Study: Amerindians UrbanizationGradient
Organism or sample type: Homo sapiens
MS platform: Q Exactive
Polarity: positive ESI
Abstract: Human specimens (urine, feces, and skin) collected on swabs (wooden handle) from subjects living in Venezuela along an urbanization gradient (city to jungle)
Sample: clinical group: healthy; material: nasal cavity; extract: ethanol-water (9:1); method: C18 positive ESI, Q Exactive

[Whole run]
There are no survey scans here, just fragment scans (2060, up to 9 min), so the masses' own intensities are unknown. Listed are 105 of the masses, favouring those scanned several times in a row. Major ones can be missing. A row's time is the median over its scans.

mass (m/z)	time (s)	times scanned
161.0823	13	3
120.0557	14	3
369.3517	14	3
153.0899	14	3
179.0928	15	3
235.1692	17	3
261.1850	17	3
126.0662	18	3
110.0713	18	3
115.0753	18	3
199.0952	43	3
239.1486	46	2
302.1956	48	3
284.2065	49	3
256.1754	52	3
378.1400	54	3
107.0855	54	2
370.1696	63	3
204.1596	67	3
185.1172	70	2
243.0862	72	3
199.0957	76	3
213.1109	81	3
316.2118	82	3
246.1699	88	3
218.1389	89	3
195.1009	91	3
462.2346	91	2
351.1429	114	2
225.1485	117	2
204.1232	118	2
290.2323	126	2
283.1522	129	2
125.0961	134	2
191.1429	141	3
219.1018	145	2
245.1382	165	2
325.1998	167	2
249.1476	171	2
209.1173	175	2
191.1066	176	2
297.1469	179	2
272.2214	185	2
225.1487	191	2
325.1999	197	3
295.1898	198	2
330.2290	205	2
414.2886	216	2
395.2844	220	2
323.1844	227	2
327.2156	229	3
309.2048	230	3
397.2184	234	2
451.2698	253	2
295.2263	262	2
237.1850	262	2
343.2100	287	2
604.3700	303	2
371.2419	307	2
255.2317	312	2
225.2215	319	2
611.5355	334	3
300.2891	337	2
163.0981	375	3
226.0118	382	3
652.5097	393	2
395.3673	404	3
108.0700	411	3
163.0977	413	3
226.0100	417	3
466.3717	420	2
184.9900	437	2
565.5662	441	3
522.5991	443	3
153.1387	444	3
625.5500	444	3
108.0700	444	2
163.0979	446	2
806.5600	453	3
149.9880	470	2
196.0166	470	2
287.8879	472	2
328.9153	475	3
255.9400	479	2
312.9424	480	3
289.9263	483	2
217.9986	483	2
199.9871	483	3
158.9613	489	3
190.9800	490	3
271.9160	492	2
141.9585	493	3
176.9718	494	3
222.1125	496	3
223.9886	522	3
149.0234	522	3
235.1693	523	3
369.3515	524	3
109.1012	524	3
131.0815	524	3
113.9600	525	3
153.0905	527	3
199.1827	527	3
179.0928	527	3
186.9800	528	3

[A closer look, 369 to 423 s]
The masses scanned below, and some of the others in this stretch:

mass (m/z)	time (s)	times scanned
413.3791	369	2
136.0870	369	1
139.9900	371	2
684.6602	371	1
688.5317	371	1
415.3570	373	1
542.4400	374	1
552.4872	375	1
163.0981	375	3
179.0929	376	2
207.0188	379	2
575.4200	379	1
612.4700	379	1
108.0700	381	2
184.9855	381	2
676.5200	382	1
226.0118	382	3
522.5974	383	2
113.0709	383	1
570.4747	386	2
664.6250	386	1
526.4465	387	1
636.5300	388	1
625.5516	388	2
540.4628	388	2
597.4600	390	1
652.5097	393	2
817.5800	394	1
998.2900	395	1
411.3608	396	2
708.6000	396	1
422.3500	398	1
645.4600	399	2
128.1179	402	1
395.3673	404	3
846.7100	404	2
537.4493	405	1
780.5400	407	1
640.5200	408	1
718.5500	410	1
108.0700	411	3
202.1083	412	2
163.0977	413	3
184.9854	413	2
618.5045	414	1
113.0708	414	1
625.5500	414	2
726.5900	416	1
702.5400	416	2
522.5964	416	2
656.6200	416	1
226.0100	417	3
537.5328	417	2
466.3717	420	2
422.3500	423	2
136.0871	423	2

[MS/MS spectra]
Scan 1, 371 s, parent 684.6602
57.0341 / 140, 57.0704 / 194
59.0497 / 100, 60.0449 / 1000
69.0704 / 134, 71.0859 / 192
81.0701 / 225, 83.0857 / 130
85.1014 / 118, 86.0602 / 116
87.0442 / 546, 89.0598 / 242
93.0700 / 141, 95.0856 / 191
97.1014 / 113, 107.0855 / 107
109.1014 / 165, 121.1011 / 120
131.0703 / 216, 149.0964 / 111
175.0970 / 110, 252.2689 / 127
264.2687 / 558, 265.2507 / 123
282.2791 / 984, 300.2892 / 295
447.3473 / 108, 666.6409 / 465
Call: Ranked ion formulas (unconfirmed): C41H86N3O4+, score 0.11. Low-mass fragments fit 89.0598 C4H9O2+, 87.0442 C4H7O2+, 81.0701 C6H9+, 60.0449 C2H6NO+, 57.0704 C4H9+. Possible markers: 89.0598 (polyethylene glycol unit).

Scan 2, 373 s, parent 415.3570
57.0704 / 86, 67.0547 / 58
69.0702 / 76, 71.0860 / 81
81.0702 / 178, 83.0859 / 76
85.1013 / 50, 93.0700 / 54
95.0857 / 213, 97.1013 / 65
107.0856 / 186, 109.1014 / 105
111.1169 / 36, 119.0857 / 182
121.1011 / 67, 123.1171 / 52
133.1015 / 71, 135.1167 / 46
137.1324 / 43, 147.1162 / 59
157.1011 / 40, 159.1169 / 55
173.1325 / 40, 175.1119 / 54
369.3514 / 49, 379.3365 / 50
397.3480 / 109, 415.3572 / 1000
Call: Likely formula C28H46O2 ([M+H]+, ion C28H47O2+). Class: Steroids and steroid derivatives.
Candidates for C28H46O2 [M+H]+, with the chance of each:
7-Ketocampesterol, CC(C)C(C)CCC(C)C1CCC2C3C(=O)C=C4CC(O)CCC4(C)C3CCC12C, p=0.12
CC(C)C(C)CCC(C)C1CCC2C3C(C=O)=C4CC(O)CCC4(C)C3CCC12C, p=0.10
5a-Campestan-3,6-dion, CC(C)C(C)CCC(C)C1CCC2C3CC(=O)C4CC(=O)CCC4(C)C3CCC12C, p=0.04
CCC(CCCC1CCC2C3C(=O)C=C4CC(O)CCC4(C)C3CCC12C)C(C)C, p=0.04
CC(CCCC(C)(C)C)C1CCC2C3C(=O)C=C4CC(O)CCC4(C)C3CCC12C, p=0.03
other, p=0.67

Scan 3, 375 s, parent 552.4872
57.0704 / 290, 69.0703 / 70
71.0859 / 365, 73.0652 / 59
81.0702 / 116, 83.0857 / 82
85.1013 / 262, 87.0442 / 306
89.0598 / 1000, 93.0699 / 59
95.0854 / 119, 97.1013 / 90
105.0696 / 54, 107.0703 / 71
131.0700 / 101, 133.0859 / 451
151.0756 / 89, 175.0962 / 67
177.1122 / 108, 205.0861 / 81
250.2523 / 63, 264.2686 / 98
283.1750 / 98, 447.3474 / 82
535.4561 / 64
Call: Likely formula C30H62O7 ([M+NH4]+, ion C30H66NO7+).
Candidates for C30H62O7 [M+NH4]+, with the chance of each:
CCCCCCCCCCCCCCCCCCOCCOCCOCCOCCOCCOCCO, p=0.38
other, p=0.62

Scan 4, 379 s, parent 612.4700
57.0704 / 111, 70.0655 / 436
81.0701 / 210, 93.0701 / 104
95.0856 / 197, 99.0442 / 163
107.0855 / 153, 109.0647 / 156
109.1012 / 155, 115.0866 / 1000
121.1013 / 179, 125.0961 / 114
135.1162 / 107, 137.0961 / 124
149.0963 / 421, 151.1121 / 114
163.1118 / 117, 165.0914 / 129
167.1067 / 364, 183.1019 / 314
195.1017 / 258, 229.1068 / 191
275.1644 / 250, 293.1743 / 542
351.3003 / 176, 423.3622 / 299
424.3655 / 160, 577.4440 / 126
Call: Low-mass fragments fit 115.0866 C5H11N2O+, 109.1012 C8H13+, 95.0856 C7H11+, 81.0701 C6H9+, 70.0655 C4H8N+. Possible markers: 70.0655 (proline immonium).

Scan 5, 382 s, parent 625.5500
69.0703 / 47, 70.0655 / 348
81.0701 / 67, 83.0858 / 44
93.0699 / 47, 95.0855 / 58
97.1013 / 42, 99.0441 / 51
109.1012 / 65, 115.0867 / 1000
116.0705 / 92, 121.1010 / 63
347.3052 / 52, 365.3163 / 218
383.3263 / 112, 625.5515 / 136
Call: Tentatively 5-amino-2-(9-tridecanoyloxynonadecanoylamino)pentanoic acid, CCCCCCCCCCCCC(=O)OC(CCCCCCCCCC)CCCCCCCC(=O)NC(CCCN)C(=O)O or a related isomer (C37H72N2O5, [M+H]+). Class: Carboxylic acids and derivatives.

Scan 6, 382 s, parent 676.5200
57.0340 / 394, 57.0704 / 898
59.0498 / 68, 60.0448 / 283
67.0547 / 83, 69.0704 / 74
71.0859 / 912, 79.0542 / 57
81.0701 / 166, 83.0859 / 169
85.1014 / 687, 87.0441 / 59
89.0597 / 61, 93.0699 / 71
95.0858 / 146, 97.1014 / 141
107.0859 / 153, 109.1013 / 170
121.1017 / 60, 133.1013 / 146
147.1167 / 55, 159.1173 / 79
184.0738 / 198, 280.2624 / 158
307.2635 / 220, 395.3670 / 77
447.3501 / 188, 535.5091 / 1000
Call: Low-mass fragments fit 85.1014 C6H13+, 71.0859 C5H11+, 60.0448 C2H6NO+, 57.0704 C4H9+, 57.0340 C3H5O+.

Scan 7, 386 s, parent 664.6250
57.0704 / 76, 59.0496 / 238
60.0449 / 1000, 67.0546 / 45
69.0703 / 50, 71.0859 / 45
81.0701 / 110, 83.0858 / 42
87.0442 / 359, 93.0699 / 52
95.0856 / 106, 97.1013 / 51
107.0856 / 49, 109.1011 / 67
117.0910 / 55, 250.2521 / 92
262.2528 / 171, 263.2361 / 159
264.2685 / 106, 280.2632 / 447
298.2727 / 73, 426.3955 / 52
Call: Probably Cer 42:1;O4, C42H83NO5, as [M+H-H2O]+.

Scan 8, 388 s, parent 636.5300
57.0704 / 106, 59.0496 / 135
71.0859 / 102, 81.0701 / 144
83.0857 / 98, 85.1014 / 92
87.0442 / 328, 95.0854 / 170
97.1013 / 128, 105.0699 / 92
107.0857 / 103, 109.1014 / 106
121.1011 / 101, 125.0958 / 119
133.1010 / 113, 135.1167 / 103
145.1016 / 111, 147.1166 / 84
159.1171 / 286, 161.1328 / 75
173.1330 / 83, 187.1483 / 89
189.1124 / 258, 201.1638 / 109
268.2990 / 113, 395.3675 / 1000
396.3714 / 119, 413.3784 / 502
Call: Low-mass fragments fit 159.1171 C12H15+, 95.0854 C7H11+, 87.0442 C4H7O2+, 81.0701 C6H9+, 59.0496 C3H7O+.

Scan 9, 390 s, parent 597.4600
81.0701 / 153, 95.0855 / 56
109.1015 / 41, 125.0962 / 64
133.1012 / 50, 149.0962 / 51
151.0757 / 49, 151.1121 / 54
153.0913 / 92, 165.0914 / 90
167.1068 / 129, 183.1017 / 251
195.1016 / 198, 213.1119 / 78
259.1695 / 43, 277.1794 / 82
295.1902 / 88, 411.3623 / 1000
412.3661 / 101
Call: Low-mass fragments fit 151.1121 C10H15O+, 95.0855 C7H11+, 81.0701 C6H9+.

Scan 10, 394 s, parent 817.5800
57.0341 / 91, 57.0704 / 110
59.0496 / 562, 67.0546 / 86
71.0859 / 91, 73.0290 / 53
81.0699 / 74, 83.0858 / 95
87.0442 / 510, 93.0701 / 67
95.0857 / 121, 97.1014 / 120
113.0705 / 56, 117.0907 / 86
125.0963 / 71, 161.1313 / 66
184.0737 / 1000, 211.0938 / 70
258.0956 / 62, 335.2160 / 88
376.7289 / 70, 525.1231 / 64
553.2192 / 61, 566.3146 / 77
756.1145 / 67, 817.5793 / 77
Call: Low-mass fragments fit 97.1014 C7H13+, 95.0857 C7H11+, 87.0442 C4H7O2+, 59.0496 C3H7O+, 57.0704 C4H9+.

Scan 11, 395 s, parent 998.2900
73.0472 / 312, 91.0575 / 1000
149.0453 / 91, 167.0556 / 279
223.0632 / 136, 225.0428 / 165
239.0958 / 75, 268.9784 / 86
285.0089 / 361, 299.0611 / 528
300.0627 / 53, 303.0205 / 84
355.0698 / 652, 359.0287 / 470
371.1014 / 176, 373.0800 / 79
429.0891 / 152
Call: Reads as siloxane background ion.

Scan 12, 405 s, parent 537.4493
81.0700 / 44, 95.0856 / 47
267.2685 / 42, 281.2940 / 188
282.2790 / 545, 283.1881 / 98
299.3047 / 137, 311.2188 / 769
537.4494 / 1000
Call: Low-mass fragments fit 95.0856 C7H11+, 81.0700 C6H9+.

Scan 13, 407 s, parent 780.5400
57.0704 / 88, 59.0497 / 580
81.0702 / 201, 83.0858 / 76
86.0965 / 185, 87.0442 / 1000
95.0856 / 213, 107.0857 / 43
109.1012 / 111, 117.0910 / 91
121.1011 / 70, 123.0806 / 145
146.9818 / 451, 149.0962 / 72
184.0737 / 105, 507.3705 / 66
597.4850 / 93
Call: A weak lead: HexCer 36:2;O3, C42H79NO9, [M+K]+. This ion alone may not settle the call.

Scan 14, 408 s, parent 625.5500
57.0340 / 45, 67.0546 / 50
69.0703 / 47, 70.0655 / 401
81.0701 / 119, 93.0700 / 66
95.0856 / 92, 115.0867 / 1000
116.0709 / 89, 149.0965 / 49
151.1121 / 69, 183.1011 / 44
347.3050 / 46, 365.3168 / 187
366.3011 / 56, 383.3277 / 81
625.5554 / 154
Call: Tentatively 5-amino-2-(9-tridecanoyloxynonadecanoylamino)pentanoic acid, CCCCCCCCCCCCC(=O)OC(CCCCCCCCCC)CCCCCCCC(=O)NC(CCCN)C(=O)O or a related isomer (C37H72N2O5, [M+H]+). Class: Carboxylic acids and derivatives.

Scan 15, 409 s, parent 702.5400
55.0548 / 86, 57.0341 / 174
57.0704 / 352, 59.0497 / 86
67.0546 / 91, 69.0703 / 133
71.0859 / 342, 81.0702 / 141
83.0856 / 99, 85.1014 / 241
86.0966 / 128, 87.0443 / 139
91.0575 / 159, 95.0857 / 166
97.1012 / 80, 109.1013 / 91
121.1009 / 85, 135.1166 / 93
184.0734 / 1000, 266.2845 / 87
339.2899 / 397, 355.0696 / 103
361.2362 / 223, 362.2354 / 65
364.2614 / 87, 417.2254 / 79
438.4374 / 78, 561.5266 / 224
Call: Ion formula C39H77NO7P+; adduct and structure open. Class: Glycerophospholipids. A better scan would help confirm this.

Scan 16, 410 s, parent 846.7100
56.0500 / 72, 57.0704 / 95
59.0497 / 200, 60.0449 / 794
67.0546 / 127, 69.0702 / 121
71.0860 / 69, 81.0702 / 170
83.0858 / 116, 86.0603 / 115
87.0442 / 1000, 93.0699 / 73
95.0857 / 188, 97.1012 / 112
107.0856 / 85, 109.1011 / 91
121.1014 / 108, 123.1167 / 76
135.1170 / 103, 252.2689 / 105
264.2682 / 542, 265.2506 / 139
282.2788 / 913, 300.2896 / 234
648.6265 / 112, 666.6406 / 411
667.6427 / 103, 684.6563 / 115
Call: Neutral losses: C6H10O5 to 684.6563. Low-mass fragments fit 95.0857 C7H11+, 87.0442 C4H7O2+, 81.0702 C6H9+, 60.0449 C2H6NO+, 59.0497 C3H7O+.

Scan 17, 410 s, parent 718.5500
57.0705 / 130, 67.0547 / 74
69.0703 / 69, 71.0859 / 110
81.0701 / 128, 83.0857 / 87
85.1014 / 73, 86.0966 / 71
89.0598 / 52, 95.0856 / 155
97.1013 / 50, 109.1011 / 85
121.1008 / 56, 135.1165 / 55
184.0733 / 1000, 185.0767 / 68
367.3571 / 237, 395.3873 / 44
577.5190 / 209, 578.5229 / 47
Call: Low-mass fragments fit 95.0856 C7H11+, 83.0857 C6H11+, 81.0701 C6H9+, 71.0859 C5H11+, 57.0705 C4H9+.

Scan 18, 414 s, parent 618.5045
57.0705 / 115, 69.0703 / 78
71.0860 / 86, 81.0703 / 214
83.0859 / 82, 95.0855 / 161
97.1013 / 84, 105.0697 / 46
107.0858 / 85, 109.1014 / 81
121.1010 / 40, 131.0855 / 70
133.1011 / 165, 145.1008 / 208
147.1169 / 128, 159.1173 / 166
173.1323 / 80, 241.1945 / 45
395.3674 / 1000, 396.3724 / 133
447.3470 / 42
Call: Likely formula C38H64O5 ([M+NH4]+, ion C38H68NO5+).

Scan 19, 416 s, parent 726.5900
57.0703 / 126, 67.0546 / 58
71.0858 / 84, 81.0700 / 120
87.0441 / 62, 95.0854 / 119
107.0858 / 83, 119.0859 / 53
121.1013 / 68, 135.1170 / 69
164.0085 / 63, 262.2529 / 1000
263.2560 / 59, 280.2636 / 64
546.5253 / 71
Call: Probably HexCer 36:2;O2, C42H79NO8, as [M+H]+.

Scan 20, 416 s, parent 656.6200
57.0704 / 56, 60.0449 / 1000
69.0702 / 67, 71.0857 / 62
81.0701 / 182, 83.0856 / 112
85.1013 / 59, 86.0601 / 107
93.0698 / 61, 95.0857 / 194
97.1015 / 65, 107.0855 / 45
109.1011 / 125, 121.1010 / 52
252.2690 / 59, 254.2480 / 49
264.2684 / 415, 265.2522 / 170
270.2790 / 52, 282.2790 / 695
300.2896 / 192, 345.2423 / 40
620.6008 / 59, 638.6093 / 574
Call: A weak lead: Cer 40:0;O4, C40H81NO5, [M+H]+.

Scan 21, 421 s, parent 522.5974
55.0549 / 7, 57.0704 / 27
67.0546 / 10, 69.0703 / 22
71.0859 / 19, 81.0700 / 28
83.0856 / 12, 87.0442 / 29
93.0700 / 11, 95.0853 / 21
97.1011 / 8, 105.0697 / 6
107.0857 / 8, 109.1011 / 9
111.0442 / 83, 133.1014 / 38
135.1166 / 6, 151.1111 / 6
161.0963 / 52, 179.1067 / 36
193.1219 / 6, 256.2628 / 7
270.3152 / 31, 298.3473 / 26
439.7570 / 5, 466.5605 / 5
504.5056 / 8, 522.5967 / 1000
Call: Best ion formula, uncertain: C36H76N+. A better scan would help confirm this.

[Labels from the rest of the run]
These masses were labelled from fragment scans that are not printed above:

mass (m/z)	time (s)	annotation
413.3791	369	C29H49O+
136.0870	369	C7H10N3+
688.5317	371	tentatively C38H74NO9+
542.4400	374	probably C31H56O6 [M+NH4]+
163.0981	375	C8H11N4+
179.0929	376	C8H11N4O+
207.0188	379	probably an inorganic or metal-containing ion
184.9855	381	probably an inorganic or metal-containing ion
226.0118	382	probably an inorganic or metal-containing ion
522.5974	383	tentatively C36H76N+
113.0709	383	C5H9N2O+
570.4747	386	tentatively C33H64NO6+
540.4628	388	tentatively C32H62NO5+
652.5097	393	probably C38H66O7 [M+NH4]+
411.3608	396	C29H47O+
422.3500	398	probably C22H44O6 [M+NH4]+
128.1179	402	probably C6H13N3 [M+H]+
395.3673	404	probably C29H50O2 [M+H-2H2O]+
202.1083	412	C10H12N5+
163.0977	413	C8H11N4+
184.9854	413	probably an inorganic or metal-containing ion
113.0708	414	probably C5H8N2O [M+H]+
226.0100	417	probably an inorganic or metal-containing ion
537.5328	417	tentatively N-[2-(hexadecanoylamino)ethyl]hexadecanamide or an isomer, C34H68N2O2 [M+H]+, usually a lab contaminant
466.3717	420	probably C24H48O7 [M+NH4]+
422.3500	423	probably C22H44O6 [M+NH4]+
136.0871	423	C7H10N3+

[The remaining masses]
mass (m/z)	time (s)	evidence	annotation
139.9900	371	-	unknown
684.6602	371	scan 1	unknown
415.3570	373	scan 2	probably C28H46O2 [M+H]+
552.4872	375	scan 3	probably C30H62O7 [M+NH4]+
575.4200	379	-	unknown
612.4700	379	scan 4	unknown
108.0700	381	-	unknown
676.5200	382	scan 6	unknown
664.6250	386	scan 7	likely Cer 42:1;O4, C42H83NO5 [M+H-H2O]+
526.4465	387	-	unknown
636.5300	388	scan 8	unknown
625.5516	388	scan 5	tentatively 5-amino-2-(9-tridecanoyloxynonadecanoylamino)pentanoic acid or an isomer, C37H72N2O5 [M+H]+
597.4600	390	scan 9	unknown
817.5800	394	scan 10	unknown
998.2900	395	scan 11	probably a siloxane background ion
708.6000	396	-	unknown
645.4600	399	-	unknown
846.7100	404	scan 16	unknown
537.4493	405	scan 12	unknown
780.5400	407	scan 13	tentatively HexCer 36:2;O3, C42H79NO9 [M+K]+
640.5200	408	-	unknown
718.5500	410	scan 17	unknown
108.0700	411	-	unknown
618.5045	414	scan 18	probably C38H64O5 [M+NH4]+
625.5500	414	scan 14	tentatively 5-amino-2-(9-tridecanoyloxynonadecanoylamino)pentanoic acid or an isomer, C37H72N2O5 [M+H]+
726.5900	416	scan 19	likely HexCer 36:2;O2, C42H79NO8 [M+H]+
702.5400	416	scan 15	probably C39H77NO7P+
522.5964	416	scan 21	tentatively C36H76N+
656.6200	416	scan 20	tentatively Cer 40:0;O4, C40H81NO5 [M+H]+